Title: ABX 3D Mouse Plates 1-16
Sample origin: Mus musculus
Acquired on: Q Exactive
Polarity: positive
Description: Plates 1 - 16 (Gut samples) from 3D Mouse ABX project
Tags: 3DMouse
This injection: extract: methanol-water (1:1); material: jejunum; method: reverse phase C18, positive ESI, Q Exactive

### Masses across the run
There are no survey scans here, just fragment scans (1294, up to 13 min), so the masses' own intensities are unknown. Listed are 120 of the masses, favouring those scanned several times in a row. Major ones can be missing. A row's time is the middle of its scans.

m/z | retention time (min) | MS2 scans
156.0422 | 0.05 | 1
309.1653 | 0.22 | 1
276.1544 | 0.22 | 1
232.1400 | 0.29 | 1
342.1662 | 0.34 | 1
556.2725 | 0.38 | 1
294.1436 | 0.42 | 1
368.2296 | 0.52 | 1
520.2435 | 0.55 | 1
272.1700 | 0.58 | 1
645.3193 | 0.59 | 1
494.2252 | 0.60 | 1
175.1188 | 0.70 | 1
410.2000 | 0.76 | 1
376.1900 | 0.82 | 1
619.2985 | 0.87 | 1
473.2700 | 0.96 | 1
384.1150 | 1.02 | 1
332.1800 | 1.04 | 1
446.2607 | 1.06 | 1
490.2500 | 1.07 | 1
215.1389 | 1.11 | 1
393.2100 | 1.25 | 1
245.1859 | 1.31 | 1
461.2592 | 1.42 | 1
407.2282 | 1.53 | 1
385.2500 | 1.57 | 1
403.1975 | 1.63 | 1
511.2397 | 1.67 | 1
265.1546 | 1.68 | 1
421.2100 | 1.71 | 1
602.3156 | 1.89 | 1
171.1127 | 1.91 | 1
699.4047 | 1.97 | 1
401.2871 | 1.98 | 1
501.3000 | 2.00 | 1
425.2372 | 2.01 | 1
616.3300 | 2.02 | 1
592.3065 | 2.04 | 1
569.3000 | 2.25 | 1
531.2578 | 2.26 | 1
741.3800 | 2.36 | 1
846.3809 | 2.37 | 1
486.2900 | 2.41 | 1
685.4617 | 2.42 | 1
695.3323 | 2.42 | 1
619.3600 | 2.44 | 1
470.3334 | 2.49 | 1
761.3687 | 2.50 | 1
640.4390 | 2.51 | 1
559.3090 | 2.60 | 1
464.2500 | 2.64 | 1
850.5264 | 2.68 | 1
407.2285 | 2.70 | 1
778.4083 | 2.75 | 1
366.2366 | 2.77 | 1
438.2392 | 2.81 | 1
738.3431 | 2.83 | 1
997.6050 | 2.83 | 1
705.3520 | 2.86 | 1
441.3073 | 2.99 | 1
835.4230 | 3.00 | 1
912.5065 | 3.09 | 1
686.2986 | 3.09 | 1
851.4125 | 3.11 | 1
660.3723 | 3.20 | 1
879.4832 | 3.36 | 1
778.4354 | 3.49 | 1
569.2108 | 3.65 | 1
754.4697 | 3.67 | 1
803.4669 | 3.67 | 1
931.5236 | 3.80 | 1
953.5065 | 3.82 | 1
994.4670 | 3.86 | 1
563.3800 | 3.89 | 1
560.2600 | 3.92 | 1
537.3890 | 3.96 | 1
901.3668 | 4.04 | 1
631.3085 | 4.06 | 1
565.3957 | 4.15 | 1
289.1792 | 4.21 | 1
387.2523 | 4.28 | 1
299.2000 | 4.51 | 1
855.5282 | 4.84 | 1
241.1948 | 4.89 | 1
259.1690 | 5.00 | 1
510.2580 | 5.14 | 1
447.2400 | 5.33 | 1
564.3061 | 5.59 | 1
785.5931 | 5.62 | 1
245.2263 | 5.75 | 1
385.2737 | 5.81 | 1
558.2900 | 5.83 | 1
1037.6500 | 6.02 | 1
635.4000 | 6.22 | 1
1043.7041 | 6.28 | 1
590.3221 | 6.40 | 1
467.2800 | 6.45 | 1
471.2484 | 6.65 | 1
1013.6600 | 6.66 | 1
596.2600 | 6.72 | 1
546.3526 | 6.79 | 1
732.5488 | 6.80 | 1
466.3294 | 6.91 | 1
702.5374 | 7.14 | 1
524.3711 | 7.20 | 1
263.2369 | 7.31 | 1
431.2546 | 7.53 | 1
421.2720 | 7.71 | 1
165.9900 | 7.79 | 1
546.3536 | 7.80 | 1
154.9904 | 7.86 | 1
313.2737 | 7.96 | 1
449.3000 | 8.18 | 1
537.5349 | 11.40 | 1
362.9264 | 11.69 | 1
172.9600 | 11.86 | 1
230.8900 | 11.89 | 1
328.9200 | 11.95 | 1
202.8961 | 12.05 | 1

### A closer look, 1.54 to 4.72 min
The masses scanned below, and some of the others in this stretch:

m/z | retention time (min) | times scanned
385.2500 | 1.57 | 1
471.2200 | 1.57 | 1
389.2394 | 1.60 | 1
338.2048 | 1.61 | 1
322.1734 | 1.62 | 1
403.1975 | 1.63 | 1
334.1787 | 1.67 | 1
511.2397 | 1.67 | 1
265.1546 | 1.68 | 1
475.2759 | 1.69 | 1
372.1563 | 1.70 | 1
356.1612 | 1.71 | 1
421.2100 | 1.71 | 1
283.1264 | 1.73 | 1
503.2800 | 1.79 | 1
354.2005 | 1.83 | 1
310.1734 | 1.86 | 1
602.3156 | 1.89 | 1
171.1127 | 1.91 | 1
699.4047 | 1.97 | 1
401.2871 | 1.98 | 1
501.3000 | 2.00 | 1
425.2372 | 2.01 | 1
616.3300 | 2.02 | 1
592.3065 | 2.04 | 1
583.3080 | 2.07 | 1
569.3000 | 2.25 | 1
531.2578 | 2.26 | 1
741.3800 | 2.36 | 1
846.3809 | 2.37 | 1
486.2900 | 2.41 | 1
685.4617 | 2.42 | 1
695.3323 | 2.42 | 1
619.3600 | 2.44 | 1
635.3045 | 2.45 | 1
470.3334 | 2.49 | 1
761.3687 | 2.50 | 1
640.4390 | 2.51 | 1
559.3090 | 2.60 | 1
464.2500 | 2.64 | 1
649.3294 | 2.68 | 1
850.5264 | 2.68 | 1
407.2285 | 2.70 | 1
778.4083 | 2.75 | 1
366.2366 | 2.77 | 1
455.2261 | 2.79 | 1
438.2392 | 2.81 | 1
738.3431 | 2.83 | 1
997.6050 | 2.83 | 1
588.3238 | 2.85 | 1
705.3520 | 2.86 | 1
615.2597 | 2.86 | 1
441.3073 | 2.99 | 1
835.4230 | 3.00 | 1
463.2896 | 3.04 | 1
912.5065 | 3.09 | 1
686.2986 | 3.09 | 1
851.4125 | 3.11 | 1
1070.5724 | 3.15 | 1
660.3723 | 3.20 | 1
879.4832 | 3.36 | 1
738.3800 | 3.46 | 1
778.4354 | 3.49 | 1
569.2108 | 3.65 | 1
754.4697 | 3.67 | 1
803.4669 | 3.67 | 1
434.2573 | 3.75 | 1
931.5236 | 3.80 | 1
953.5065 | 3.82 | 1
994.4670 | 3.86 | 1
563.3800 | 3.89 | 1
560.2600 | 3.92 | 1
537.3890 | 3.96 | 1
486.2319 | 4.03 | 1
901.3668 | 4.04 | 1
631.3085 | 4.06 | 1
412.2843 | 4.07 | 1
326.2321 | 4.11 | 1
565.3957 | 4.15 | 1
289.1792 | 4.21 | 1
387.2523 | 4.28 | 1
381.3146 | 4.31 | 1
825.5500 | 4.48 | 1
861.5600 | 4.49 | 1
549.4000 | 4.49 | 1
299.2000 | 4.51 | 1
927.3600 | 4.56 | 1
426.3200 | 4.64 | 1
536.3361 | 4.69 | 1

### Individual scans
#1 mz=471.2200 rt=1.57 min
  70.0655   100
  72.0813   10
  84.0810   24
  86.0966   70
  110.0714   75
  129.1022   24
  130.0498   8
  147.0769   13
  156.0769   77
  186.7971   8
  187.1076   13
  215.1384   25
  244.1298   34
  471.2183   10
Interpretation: The ion is C19H31N6O8+. (p = 0.94). Class: Polypeptides.
Peak assignments: m/z 70.0655 C4H8N+; m/z 72.0813 C4H10N+; m/z 84.0810 C5H10N+; m/z 86.0966 C5H12N+; m/z 110.0714 C5H8N3+; m/z 130.0498 C5H8NO3+; m/z 147.0769 C5H11N2O3+; m/z 156.0769 C6H10N3O2+; m/z 187.1076 C8H15N2O3+; m/z 215.1384 C10H19N2O3+; m/z 244.1298 C10H18N3O4+; m/z 471.2183 C19H31N6O8+ (precursor)

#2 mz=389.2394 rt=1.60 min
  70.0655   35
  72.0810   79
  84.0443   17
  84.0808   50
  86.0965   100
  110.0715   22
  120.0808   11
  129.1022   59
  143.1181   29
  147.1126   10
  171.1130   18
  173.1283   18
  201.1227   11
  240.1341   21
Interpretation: Ion C17H33N4O6+, likely [M+H]+ of C17H32N4O6; structure open. (p = 0.95).
Peak assignments: m/z 70.0655 C4H8N+; m/z 72.0810 C4H10N+; m/z 84.0443 C4H6NO+; m/z 84.0808 C5H10N+; m/z 86.0965 C5H12N+; m/z 110.0715 C5H8N3+; m/z 120.0808 C8H10N+; m/z 143.1181 C7H15N2O+; m/z 147.1126 C6H15N2O2+; m/z 171.1130 C8H15N2O2+; m/z 173.1283 C8H17N2O2+; m/z 201.1227 C9H17N2O3+; m/z 240.1341 C11H18N3O3+

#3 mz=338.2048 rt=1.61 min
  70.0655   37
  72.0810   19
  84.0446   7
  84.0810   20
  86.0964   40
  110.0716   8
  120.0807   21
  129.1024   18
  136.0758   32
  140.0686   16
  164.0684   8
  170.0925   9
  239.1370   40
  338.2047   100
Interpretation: Ion C15H29N3NaO4+, likely [M+Na]+ of C15H29N3O4; structure open. (p = 0.90).
Peak assignments: m/z 70.0655 C4H8N+; m/z 72.0810 C4H10N+; m/z 84.0446 C4H6NO+; m/z 84.0810 C5H10N+; m/z 86.0964 C5H12N+; m/z 110.0716 C5H8N3+; m/z 120.0807 C8H10N+; m/z 136.0758 C8H10NO+; m/z 140.0686 C5H11NNaO2+; m/z 164.0684 C7H11NNaO2+; m/z 170.0925 C7H12N3O2+; m/z 239.1370 C10H20N2NaO3+; m/z 338.2047 C15H29N3NaO4+ (precursor)

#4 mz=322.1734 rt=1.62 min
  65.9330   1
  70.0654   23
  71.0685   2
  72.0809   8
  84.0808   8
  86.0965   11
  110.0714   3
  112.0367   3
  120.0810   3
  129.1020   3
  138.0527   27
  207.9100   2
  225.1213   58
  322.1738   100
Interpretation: Ion C14H25N3NaO4+, likely [M+Na]+ of C14H25N3O4; structure open. (p = 0.91).
Peak assignments: m/z 70.0654 C4H8N+; m/z 72.0809 C4H10N+; m/z 84.0808 C5H10N+; m/z 86.0965 C5H12N+; m/z 110.0714 C5H8N3+; m/z 112.0367 C3H7NNaO2+; m/z 120.0810 C8H10N+; m/z 138.0527 C5H9NNaO2+; m/z 225.1213 C9H18N2NaO3+; m/z 322.1738 C14H25N3NaO4+ (precursor)
Candidates for C14H25N3O4 [M+Na]+, with the chance of each: 22% Leu-Ala-Pro, CC(C)CC(N)C(=O)NC(C)C(=O)N1CCCC1C(=O)O; 10% Ile-Ala-Pro, CCC(C)C(N)C(=O)NC(C)C(=O)N1CCCC1C(=O)O; 68% none of these

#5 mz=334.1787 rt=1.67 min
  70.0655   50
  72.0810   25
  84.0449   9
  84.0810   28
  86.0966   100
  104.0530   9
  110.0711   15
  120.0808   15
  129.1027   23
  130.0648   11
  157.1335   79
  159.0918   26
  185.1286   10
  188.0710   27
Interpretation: Ion C14H28N3O4S+, likely [M+H]+ of C14H27N3O4S; structure open. (p = 0.97).
Peak assignments: m/z 70.0655 C4H8N+; m/z 72.0810 C4H10N+; m/z 84.0449 C4H6NO+; m/z 84.0810 C5H10N+; m/z 86.0966 C5H12N+; m/z 104.0530 C4H10NS+; m/z 110.0711 C5H8N3+; m/z 120.0808 C8H10N+; m/z 130.0648 C9H8N+; m/z 157.1335 C8H17N2O+; m/z 159.0918 C10H11N2+; m/z 185.1286 C9H17N2O2+

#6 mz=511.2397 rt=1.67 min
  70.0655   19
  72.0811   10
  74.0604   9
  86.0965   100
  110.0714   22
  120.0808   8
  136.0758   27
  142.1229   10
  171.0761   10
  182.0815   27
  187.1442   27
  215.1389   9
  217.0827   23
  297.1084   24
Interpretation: Ion C23H35N4O9+, likely [M+H]+ of C23H34N4O9; structure open. (p = 0.97). Class: Polypeptides.
Peak assignments: m/z 70.0655 C4H8N+; m/z 72.0811 C4H10N+; m/z 74.0604 C3H8NO+; m/z 86.0965 C5H12N+; m/z 110.0714 C5H8N3+; m/z 120.0808 C8H10N+; m/z 136.0758 C8H10NO+; m/z 142.1229 C8H16NO+; m/z 171.0761 C7H11N2O3+; m/z 182.0815 C9H12NO3+; m/z 187.1442 C9H19N2O2+; m/z 215.1389 C10H19N2O3+; m/z 217.0827 C8H13N2O5+; m/z 297.1084 C13H17N2O6+
Candidates for C23H34N4O9 [M+H]+, with the chance of each: 14% CC(C)CC(N)C(=O)NC(C(=O)NC(CC(=O)O)C(=O)NC(Cc1ccc(O)cc1)C(=O)O)C(C)O (in silico); 5% CCC(C)C(N)C(=O)NC(C(=O)NC(CC(=O)O)C(=O)NC(Cc1ccc(O)cc1)C(=O)O)C(C)O (in silico); 81% none of these

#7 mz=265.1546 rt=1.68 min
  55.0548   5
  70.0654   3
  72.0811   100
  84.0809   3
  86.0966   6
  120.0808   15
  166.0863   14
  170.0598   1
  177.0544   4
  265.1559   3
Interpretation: [M+H]+, C14H20N2O3, CC(C)C(N)C(=O)NC(Cc1ccccc1)C(=O)O, Valylphenylalanine [level 2].
Peak assignments: m/z 55.0548 C4H7+; m/z 70.0654 C4H8N+; m/z 72.0811 C4H10N+ valine immonium; m/z 84.0809 C5H10N+; m/z 86.0966 C5H12N+; m/z 120.0808 C8H10N+ phenylalanine immonium; m/z 166.0863 C9H12NO2+; m/z 265.1559 C14H21N2O3+ (precursor)

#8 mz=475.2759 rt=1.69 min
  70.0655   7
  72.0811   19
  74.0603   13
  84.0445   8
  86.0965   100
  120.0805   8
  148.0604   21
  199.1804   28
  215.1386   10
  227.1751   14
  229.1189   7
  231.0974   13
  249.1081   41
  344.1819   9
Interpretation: Ion C21H39N4O8+, likely [M+H]+ of C21H38N4O8; structure open. (p = 1.00).
Peak assignments: m/z 70.0655 C4H8N+; m/z 72.0811 C4H10N+; m/z 74.0603 C3H8NO+; m/z 84.0445 C4H6NO+; m/z 86.0965 C5H12N+; m/z 120.0805 C8H10N+; m/z 148.0604 C5H10NO4+; m/z 199.1804 C11H23N2O+; m/z 215.1386 C10H19N2O3+; m/z 227.1751 C12H23N2O2+; m/z 229.1189 C10H17N2O4+; m/z 231.0974 C9H15N2O5+; m/z 249.1081 C9H17N2O6+; m/z 344.1819 C15H26N3O6+
Candidates for C21H38N4O8 [M+H]+, with the chance of each: 14% CCC(C)C(N)C(=O)NC(CC(C)C)C(=O)NC(C(=O)NC(CCC(=O)O)C(=O)O)C(C)O; 8% CCC(C)C(N)C(=O)NC(C(=O)NC(C(=O)NC(CCC(=O)O)C(=O)O)C(C)O)C(C)CC (in silico); 3% CCC(C)C(NC(=O)C(N)CC(C)C)C(=O)NC(C(=O)NC(CCC(=O)O)C(=O)O)C(C)O (in silico); 75% none of these

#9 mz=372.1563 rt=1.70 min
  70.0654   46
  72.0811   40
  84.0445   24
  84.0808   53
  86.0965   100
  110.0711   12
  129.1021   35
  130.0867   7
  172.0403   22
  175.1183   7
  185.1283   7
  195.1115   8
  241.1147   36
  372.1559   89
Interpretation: Ion C14H27N3NaO5S+, likely [M+Na]+ of C14H27N3O5S; structure open. Another ion of the same compound would help confirm this. (p = 0.92).
Peak assignments: m/z 70.0654 C4H8N+; m/z 72.0811 C4H10N+; m/z 84.0445 C4H6NO+; m/z 84.0808 C5H10N+; m/z 86.0965 C5H12N+; m/z 110.0711 C5H8N3+; m/z 130.0867 C6H12NO2+; m/z 185.1283 C9H17N2O2+; m/z 195.1115 C8H16N2NaO2+; m/z 372.1559 C14H27N3NaO5S+ (precursor)

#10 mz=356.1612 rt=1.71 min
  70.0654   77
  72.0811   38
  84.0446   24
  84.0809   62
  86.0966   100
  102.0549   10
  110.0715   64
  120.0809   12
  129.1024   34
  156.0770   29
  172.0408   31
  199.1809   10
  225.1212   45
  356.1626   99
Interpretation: Comes out with scan 5, and together they fit one molecule, C14H27N3O4S, as [M+H]+ there and [M+Na]+ here. That would make the ion C14H27N3NaO4S+.
Peak assignments: m/z 70.0654 C4H8N+; m/z 72.0811 C4H10N+; m/z 84.0446 C4H6NO+; m/z 84.0809 C5H10N+; m/z 86.0966 C5H12N+; m/z 102.0549 C4H8NO2+; m/z 110.0715 C5H8N3+; m/z 120.0809 C8H10N+; m/z 156.0770 C6H10N3O2+; m/z 172.0408 C5H11NNaO2S+; m/z 199.1809 C11H23N2O+; m/z 225.1212 C9H18N2NaO3+; m/z 356.1626 C14H27N3NaO4S+ (precursor)
Candidates for C14H27N3O4S [M+Na]+, with the chance of each: 10% Ala-Ile-Met, CCC(C)C(NC(=O)C(C)N)C(=O)NC(CCSC)C(=O)O; 5% Ala-Leu-Met, CSCCC(NC(=O)C(CC(C)C)NC(=O)C(C)N)C(=O)O; 85% none of these

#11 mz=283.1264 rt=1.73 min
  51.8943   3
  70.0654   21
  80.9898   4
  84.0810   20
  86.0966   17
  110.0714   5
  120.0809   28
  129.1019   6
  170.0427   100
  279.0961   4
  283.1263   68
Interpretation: Ion C11H20N2NaO5+, likely [M+Na]+ of C11H20N2O5; structure open. (p = 0.98). Class: Carboxylic acids and derivatives.
Peak assignments: m/z 70.0654 C4H8N+; m/z 84.0810 C5H10N+; m/z 86.0966 C5H12N+; m/z 120.0809 C8H10N+; m/z 170.0427 C5H9NNaO4+; m/z 283.1263 C11H20N2NaO5+ (precursor)
Candidates for C11H20N2O5 [M+Na]+, with the chance of each: 10% Isoleucylglutamate, CCC(C)C(N)C(=O)NC(CCC(=O)O)C(=O)O; 5% Leu-Glu, CC(C)CC(N)C(=O)NC(CCC(=O)O)C(=O)O; 85% none of these

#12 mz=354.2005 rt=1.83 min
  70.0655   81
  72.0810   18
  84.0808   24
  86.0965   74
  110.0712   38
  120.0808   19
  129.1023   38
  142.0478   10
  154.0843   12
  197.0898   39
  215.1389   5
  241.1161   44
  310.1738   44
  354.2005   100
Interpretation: Ion C15H29N3NaO5+, likely [M+Na]+ of C15H29N3O5; structure open. (p = 0.95).
Peak assignments: m/z 70.0655 C4H8N+; m/z 72.0810 C4H10N+; m/z 84.0808 C5H10N+; m/z 86.0965 C5H12N+; m/z 110.0712 C5H8N3+; m/z 120.0808 C8H10N+; m/z 142.0478 C4H9NNaO3+; m/z 154.0843 C6H13NNaO2+; m/z 197.0898 C7H14N2NaO3+; m/z 215.1389 C10H19N2O3+; m/z 241.1161 C9H18N2NaO4+; m/z 310.1738 C13H25N3NaO4+; m/z 354.2005 C15H29N3NaO5+ (precursor)

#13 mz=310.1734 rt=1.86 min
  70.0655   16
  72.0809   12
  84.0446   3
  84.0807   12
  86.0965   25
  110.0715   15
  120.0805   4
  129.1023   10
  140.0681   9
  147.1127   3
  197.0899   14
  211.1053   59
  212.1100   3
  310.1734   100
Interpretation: Ion C13H25N3NaO4+, likely [M+Na]+ of C13H25N3O4; structure open. (p = 0.91).
Peak assignments: m/z 70.0655 C4H8N+; m/z 72.0809 C4H10N+; m/z 84.0446 C4H6NO+; m/z 84.0807 C5H10N+; m/z 86.0965 C5H12N+; m/z 110.0715 C5H8N3+; m/z 120.0805 C8H10N+; m/z 140.0681 C5H11NNaO2+; m/z 147.1127 C6H15N2O2+; m/z 197.0899 C7H14N2NaO3+; m/z 211.1053 C8H16N2NaO3+; m/z 310.1734 C13H25N3NaO4+ (precursor)
Candidates for C13H25N3O4 [M+Na]+, with the chance of each: 13% Gly-Ile-Val, CCC(C)C(NC(=O)CN)C(=O)NC(C(=O)O)C(C)C; 4% Gly-Leu-Val, CC(C)CC(NC(=O)CN)C(=O)NC(C(=O)O)C(C)C; 3% Ile-Gly-Val, CCC(C)C(N)C(=O)NCC(=O)NC(C(=O)O)C(C)C; 80% none of these

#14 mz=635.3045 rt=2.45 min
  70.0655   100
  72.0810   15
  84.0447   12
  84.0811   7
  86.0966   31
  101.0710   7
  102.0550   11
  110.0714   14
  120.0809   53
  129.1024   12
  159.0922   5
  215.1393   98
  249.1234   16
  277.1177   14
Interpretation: The ion is C29H43N6O10+. (p = 0.92).
Peak assignments: m/z 70.0655 C4H8N+; m/z 72.0810 C4H10N+; m/z 84.0447 C4H6NO+; m/z 84.0811 C5H10N+; m/z 86.0966 C5H12N+; m/z 101.0710 C4H9N2O+; m/z 102.0550 C4H8NO2+; m/z 110.0714 C5H8N3+; m/z 120.0809 C8H10N+; m/z 159.0922 C10H11N2+; m/z 215.1393 C10H19N2O3+; m/z 249.1234 C13H17N2O3+; m/z 277.1177 C14H17N2O4+

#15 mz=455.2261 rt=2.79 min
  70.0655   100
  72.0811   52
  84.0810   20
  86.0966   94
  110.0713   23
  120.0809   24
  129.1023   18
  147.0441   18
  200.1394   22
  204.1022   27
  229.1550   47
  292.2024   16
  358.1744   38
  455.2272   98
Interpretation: Ion C22H32N4NaO5+, likely [M+Na]+ of C22H32N4O5; structure open. Another ion of the same compound would help confirm this. (p = 0.92).
Peak assignments: m/z 70.0655 C4H8N+; m/z 72.0811 C4H10N+; m/z 84.0810 C5H10N+; m/z 86.0966 C5H12N+; m/z 110.0713 C5H8N3+; m/z 120.0809 C8H10N+; m/z 147.0441 C9H7O2+; m/z 200.1394 C9H18N3O2+; m/z 204.1022 C12H14NO2+; m/z 229.1550 C11H21N2O3+; m/z 292.2024 C16H26N3O2+; m/z 358.1744 C17H25N3NaO4+; m/z 455.2272 C22H32N4NaO5+ (precursor)

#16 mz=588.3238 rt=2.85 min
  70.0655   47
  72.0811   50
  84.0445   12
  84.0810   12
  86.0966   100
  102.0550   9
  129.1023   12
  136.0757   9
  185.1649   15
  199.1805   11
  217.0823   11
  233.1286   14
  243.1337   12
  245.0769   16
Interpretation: Ion C26H46N5O10+, likely [M+H]+ of C26H45N5O10; structure open. (p = 0.93).
Peak assignments: m/z 70.0655 C4H8N+; m/z 72.0811 C4H10N+; m/z 84.0445 C4H6NO+; m/z 84.0810 C5H10N+; m/z 86.0966 C5H12N+; m/z 102.0550 C4H8NO2+; m/z 136.0757 C8H10NO+; m/z 185.1649 C10H21N2O+; m/z 199.1805 C11H23N2O+; m/z 217.0823 C8H13N2O5+; m/z 233.1286 C13H17N2O2+; m/z 243.1337 C11H19N2O4+; m/z 245.0769 C9H13N2O6+

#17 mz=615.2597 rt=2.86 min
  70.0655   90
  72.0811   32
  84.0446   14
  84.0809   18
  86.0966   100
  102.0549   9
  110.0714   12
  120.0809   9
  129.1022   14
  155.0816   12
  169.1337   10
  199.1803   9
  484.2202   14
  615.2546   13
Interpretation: Ion C24H44N6NaO7S2+, likely [M+Na]+ of C24H44N6O7S2; structure open. Another ion of the same compound would help confirm this. (p = 0.77).
Peak assignments: m/z 70.0655 C4H8N+; m/z 72.0811 C4H10N+; m/z 84.0446 C4H6NO+; m/z 84.0809 C5H10N+; m/z 86.0966 C5H12N+; m/z 102.0549 C4H8NO2+; m/z 110.0714 C5H8N3+; m/z 120.0809 C8H10N+; m/z 155.0816 C7H11N2O2+; m/z 169.1337 C9H17N2O+; m/z 199.1803 C11H23N2O+; m/z 484.2202 C19H35N5NaO6S+; m/z 615.2546 C24H44N6NaO7S2+ (precursor)

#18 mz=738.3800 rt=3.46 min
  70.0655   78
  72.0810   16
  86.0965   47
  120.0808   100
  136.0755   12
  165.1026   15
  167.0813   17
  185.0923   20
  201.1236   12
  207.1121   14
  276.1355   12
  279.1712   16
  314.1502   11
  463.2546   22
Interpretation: Ion C37H52N7O9+, likely [M+H]+ of C37H51N7O9; structure open. (p = 0.98).
Peak assignments: m/z 70.0655 C4H8N+; m/z 72.0810 C4H10N+; m/z 86.0965 C5H12N+; m/z 120.0808 C8H10N+; m/z 136.0755 C8H10NO+; m/z 165.1026 C9H13N2O+; m/z 167.0813 C8H11N2O2+; m/z 185.0923 C8H13N2O3+; m/z 201.1236 C9H17N2O3+; m/z 207.1121 C11H15N2O2+; m/z 276.1355 C14H18N3O3+; m/z 279.1712 C15H23N2O3+; m/z 314.1502 C17H20N3O3+; m/z 463.2546 C23H35N4O6+

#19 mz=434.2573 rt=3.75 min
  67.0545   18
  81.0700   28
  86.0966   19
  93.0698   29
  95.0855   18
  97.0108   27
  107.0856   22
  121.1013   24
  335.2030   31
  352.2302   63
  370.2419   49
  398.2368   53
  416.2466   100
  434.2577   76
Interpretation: Ion C21H40NO6S+, likely [M+H]+ of C21H39NO6S; structure open. (p = 0.97).
Peak assignments: m/z 67.0545 C5H7+; m/z 81.0700 C6H9+; m/z 86.0966 C5H12N+; m/z 93.0698 C7H9+; m/z 95.0855 C7H11+; m/z 97.0108 C5H5S+; m/z 107.0856 C8H11+; m/z 121.1013 C9H13+; m/z 335.2030 C20H31O2S+; m/z 352.2302 C20H34NO2S+; m/z 370.2419 C20H36NO3S+; m/z 398.2368 C21H36NO4S+; m/z 416.2466 C21H38NO5S+; m/z 434.2577 C21H40NO6S+ (precursor)

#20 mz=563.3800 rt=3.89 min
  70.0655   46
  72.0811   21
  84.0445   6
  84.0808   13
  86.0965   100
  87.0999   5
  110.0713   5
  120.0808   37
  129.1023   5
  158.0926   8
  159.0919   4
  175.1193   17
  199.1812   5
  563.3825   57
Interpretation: The ion is C30H51N4O6+. Another ion of the same compound would help confirm this. (p = 0.92).
Peak assignments: m/z 70.0655 C4H8N+; m/z 72.0811 C4H10N+; m/z 84.0445 C4H6NO+; m/z 84.0808 C5H10N+; m/z 86.0965 C5H12N+; m/z 110.0713 C5H8N3+; m/z 120.0808 C8H10N+; m/z 158.0926 C6H12N3O2+; m/z 159.0919 C10H11N2+; m/z 175.1193 C6H15N4O2+; m/z 199.1812 C11H23N2O+; m/z 563.3825 C30H51N4O6+ (precursor)

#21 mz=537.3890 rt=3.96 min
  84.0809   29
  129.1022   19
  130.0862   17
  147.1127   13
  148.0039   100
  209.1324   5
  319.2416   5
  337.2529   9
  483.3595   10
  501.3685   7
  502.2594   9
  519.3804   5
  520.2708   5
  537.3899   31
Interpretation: Ion C30H53N2O6+, likely [M+H]+ of C30H52N2O6; structure open. (p = 0.92).
Peak assignments: m/z 84.0809 C5H10N+; m/z 130.0862 C6H12NO2+; m/z 147.1127 C6H15N2O2+; m/z 209.1324 C16H17+; m/z 483.3595 C30H47N2O3+; m/z 501.3685 C30H49N2O4+; m/z 519.3804 C30H51N2O5+; m/z 537.3899 C30H53N2O6+ (precursor)

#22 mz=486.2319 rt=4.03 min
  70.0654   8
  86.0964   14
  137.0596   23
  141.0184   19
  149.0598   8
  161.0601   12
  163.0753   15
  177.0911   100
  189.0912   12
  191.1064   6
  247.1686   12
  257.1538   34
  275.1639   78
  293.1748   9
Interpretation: Ion C23H36NO10+, likely [M+NH4]+ of C23H32O10; structure open. (p = 0.97).
Peak assignments: m/z 137.0596 C8H9O2+; m/z 141.0184 C6H5O4+; m/z 149.0598 C9H9O2+; m/z 161.0601 C10H9O2+; m/z 163.0753 C10H11O2+; m/z 177.0911 C11H13O2+; m/z 189.0912 C12H13O2+; m/z 191.1064 C12H15O2+; m/z 247.1686 C16H23O2+; m/z 257.1538 C17H21O2+; m/z 275.1639 C17H23O3+; m/z 293.1748 C17H25O4+

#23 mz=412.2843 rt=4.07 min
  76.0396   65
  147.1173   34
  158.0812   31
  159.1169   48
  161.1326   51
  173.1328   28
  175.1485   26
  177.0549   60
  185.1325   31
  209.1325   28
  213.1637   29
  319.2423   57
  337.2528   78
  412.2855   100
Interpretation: Level 3: related to the [M+H-2H2O]+ ion of glycodeoxycholic acid, CC(CCC(=O)NCC(=O)O)C1CCC2C3CCC4CC(O)CCC4(C)C3CC(O)C12C, with -H2 (-2.0157 Da). (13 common, 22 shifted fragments) Ion formula C26H38NO3+. Treat the relationship as a lead only.
Peak assignments: m/z 76.0396 C2H6NO2+; m/z 147.1173 C11H15+; m/z 158.0812 C7H12NO3+; m/z 159.1169 C12H15+; m/z 161.1326 C12H17+; m/z 173.1328 C13H17+; m/z 175.1485 C13H19+; m/z 185.1325 C14H17+; m/z 209.1325 C16H17+; m/z 213.1637 C16H21+; m/z 319.2423 C24H31+; m/z 337.2528 C24H33O+; m/z 412.2855 C26H38NO3+ (precursor)

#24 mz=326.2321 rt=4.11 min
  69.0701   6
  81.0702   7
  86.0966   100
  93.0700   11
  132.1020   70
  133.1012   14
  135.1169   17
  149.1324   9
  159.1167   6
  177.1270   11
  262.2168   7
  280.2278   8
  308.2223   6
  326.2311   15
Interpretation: The ion is C18H32NO4+. (p = 1.00).
Peak assignments: m/z 69.0701 C5H9+; m/z 81.0702 C6H9+; m/z 86.0966 C5H12N+; m/z 93.0700 C7H9+; m/z 132.1020 C6H14NO2+; m/z 133.1012 C10H13+; m/z 135.1169 C10H15+; m/z 149.1324 C11H17+; m/z 159.1167 C12H15+; m/z 177.1270 C12H17O+; m/z 262.2168 C17H28NO+; m/z 280.2278 C17H30NO2+; m/z 308.2223 C18H30NO3+; m/z 326.2311 C18H32NO4+ (precursor)
Candidates for C18H31NO4 [M+H]+, with the chance of each: 21% N-<9,10-dihydrojasmonoyl>-(S)-isoleucine, CCCCCC1C(=O)CCC1CC(=O)NC(C(=O)O)C(C)CC; 79% none of these

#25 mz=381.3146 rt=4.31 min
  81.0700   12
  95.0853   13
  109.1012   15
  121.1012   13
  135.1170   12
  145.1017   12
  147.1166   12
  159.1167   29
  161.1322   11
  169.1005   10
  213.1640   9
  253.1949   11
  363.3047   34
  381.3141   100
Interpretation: The ion is C27H41O+. (p = 0.98).
Peak assignments: m/z 81.0700 C6H9+; m/z 95.0853 C7H11+; m/z 109.1012 C8H13+; m/z 121.1012 C9H13+; m/z 135.1170 C10H15+; m/z 145.1017 C11H13+; m/z 147.1166 C11H15+; m/z 159.1167 C12H15+; m/z 161.1322 C12H17+; m/z 169.1005 C13H13+; m/z 213.1640 C16H21+; m/z 253.1949 C19H25+; m/z 363.3047 C27H39+; m/z 381.3141 C27H41O+ (precursor)
Candidates, with the chance of each: 8% C=C(C)CC=CC(C)C1CCC2C3=CC=C4CC(O)CCC4(C)C3CCC21C as [M+H]+; 7% CC(C=CC1CC1C)C1CCC2C3=CC=C4CC(O)CCC4(C)C3CCC21C as [M+H]+; 5% Secalciferol, C=C1CCC(O)CC1=CC=C1CCCC2(C)C1CCC2C(C)CCC(O)C(C)(C)O as [M+H-2H2O]+; 80% none of these

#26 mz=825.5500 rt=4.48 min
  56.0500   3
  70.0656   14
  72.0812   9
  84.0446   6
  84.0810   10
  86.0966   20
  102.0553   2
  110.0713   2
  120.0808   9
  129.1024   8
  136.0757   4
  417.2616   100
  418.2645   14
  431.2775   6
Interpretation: Low-mass fragments fit 120.0808 C8H10N+, 86.0966 C5H12N+, 84.0810 C5H10N+, 84.0446 C4H6NO+, 72.0812 C4H10N+, 70.0656 C4H8N+. No confident formula. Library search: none.

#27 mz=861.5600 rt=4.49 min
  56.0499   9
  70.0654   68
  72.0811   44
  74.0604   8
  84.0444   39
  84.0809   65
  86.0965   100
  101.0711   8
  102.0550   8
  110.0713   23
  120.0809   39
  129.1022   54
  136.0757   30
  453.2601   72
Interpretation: Low-mass fragments fit 136.0757 C8H10NO+, 120.0809 C8H10N+, 110.0713 C5H8N3+, 102.0550 C4H8NO2+, 101.0711 C4H9N2O+, 86.0965 C5H12N+, 84.0809 C5H10N+, 84.0444 C4H6NO+, 74.0604 C3H8NO+, 72.0811 C4H10N+, 70.0654 C4H8N+, 56.0499 C3H6N+. No confident formula. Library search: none.

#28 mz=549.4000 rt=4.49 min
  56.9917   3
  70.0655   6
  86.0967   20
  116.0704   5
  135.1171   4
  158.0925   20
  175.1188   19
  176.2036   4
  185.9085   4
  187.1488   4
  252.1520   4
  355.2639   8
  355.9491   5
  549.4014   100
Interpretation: Ion C30H53N4O5+, likely [M+H]+ of C30H52N4O5; structure open. (p = 0.90).
Peak assignments: m/z 70.0655 C4H8N+; m/z 86.0967 C5H12N+; m/z 116.0704 C5H10NO2+; m/z 135.1171 C10H15+; m/z 158.0925 C6H12N3O2+; m/z 175.1188 C6H15N4O2+; m/z 187.1488 C14H19+; m/z 252.1520 C18H20O+•; m/z 355.2639 C24H35O2+; m/z 549.4014 C30H53N4O5+ (precursor)

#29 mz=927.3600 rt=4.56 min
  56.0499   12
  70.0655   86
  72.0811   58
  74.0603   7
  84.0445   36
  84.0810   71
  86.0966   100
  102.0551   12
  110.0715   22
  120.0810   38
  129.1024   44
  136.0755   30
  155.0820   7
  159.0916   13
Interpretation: Low-mass fragments fit 159.0916 C10H11N2+, 155.0820 C7H11N2O2+, 120.0810 C8H10N+, 110.0715 C5H8N3+, 102.0551 C4H8NO2+, 86.0966 C5H12N+, 84.0810 C5H10N+, 84.0445 C4H6NO+, 74.0603 C3H8NO+, 72.0811 C4H10N+, 70.0655 C4H8N+, 56.0499 C3H6N+. No confident formula. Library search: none.

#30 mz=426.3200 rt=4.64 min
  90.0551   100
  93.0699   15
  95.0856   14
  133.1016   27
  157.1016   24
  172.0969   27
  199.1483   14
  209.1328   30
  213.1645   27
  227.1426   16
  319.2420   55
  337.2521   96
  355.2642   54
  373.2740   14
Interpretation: The ion is C24H44NO5+. (p = 0.99).
Peak assignments: m/z 93.0699 C7H9+; m/z 95.0856 C7H11+; m/z 133.1016 C10H13+; m/z 157.1016 C12H13+; m/z 172.0969 C8H14NO3+; m/z 199.1483 C15H19+; m/z 209.1328 C16H17+; m/z 213.1645 C16H21+; m/z 227.1426 C16H19O+; m/z 337.2521 C24H33O+; m/z 355.2642 C24H35O2+; m/z 373.2740 C24H37O3+

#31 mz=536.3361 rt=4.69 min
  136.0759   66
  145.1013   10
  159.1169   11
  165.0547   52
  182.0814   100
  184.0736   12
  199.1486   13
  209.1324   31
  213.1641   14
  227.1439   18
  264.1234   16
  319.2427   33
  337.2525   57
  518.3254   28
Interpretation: The ion is C33H46NO5+. (p = 1.00).
Peak assignments: m/z 136.0759 C8H10NO+; m/z 145.1013 C11H13+; m/z 159.1169 C12H15+; m/z 165.0547 C9H9O3+; m/z 182.0814 C9H12NO3+; m/z 199.1486 C15H19+; m/z 209.1324 C16H17+; m/z 213.1641 C16H21+; m/z 227.1439 C16H19O+; m/z 264.1234 C14H18NO4+; m/z 319.2427 C24H31+; m/z 337.2525 C24H33O+; m/z 518.3254 C33H44NO4+

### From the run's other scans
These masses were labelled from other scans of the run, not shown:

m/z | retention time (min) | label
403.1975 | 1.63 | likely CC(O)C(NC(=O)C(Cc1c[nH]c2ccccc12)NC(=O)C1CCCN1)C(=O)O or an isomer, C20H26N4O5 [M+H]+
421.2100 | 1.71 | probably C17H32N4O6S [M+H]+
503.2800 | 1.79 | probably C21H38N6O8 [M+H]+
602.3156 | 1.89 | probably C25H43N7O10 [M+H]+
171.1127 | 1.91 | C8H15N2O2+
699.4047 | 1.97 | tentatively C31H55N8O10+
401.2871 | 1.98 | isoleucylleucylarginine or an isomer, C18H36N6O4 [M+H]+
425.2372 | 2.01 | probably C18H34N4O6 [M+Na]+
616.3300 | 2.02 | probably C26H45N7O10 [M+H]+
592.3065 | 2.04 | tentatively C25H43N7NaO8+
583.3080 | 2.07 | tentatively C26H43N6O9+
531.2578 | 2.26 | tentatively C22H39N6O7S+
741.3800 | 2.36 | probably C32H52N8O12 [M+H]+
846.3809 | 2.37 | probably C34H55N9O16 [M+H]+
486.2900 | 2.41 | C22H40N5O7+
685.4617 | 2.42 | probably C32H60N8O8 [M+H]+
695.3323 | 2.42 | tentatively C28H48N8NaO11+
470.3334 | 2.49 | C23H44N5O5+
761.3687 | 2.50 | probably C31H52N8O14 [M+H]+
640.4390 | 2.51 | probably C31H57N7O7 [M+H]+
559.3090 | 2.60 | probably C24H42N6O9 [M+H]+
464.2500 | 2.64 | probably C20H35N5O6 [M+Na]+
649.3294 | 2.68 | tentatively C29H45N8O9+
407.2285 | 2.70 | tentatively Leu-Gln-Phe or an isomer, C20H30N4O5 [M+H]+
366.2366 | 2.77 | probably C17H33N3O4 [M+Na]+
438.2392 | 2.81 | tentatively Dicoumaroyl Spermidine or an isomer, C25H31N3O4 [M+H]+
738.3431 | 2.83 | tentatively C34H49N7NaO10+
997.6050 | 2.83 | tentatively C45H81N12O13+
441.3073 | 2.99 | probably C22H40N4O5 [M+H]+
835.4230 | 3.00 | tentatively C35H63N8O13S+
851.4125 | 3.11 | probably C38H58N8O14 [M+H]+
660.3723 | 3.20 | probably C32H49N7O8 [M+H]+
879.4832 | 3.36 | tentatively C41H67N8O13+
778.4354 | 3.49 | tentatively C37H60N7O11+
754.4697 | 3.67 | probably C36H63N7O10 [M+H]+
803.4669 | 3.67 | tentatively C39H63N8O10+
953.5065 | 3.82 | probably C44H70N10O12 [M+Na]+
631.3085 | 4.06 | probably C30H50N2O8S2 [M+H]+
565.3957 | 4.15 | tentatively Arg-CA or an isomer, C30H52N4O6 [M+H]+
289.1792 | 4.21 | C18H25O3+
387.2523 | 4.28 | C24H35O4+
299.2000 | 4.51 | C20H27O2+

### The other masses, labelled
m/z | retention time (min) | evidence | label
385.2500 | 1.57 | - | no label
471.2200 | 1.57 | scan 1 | C19H31N6O8+
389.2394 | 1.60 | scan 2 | probably C17H32N4O6 [M+H]+
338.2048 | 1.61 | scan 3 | probably C15H29N3O4 [M+Na]+
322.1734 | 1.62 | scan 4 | probably C14H25N3O4 [M+Na]+
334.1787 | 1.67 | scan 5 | probably C14H27N3O4S [M+H]+
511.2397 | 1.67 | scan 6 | probably C23H34N4O9 [M+H]+
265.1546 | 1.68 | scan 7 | putatively Valylphenylalanine, C14H20N2O3 [M+H]+
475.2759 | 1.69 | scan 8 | probably C21H38N4O8 [M+H]+
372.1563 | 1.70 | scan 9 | probably C14H27N3O5S [M+Na]+
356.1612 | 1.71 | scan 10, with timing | probably [M+Na]+ of the molecule that gives 334.1787 (C14H27N3O4S)
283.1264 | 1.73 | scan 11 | probably C11H20N2O5 [M+Na]+
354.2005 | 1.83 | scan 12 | probably C15H29N3O5 [M+Na]+
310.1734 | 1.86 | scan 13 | probably C13H25N3O4 [M+Na]+
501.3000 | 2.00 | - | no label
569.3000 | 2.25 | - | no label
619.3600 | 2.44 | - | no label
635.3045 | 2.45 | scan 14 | C29H43N6O10+
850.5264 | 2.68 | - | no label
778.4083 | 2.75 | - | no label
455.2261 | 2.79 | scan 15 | probably C22H32N4O5 [M+Na]+
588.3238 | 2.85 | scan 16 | probably C26H45N5O10 [M+H]+
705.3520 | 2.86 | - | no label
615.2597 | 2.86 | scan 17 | probably C24H44N6O7S2 [M+Na]+
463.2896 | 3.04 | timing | probably [M+Na]+ of the molecule that gives 441.3073 (C22H40N4O5)
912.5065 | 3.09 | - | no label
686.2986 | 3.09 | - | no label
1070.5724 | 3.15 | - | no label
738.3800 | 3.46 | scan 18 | probably C37H51N7O9 [M+H]+
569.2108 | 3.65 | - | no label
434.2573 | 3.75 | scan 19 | probably C21H39NO6S [M+H]+
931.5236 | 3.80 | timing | probably [M+H]+ of the molecule that gives 953.5065 (C44H70N10O12)
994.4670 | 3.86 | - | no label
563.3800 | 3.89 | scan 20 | probably C30H51N4O6+
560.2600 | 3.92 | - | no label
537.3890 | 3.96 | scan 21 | probably C30H52N2O6 [M+H]+
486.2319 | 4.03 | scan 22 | probably C23H32O10 [M+NH4]+
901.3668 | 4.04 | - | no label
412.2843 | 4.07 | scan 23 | C26H38NO3+
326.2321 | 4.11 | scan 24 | C18H32NO4+
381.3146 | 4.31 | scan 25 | C27H41O+
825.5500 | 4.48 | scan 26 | no label
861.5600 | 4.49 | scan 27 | no label
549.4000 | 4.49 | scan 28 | probably C30H52N4O5 [M+H]+
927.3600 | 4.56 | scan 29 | no label
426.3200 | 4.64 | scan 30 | C24H44NO5+
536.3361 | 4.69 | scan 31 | C33H46NO5+

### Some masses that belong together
- At 1.67 min, 2 masses probably come from one molecule, C14H27N3O4S: 334.1787 [M+H]+ and 356.1612 [M+Na]+.
- At 2.99 min, 2 masses probably come from one molecule, C22H40N4O5: 441.3073 [M+H]+ and 463.2896 [M+Na]+.
- At 3.82 min, 2 masses probably come from one molecule, C44H70N10O12: 953.5065 [M+Na]+ and 931.5236 [M+H]+.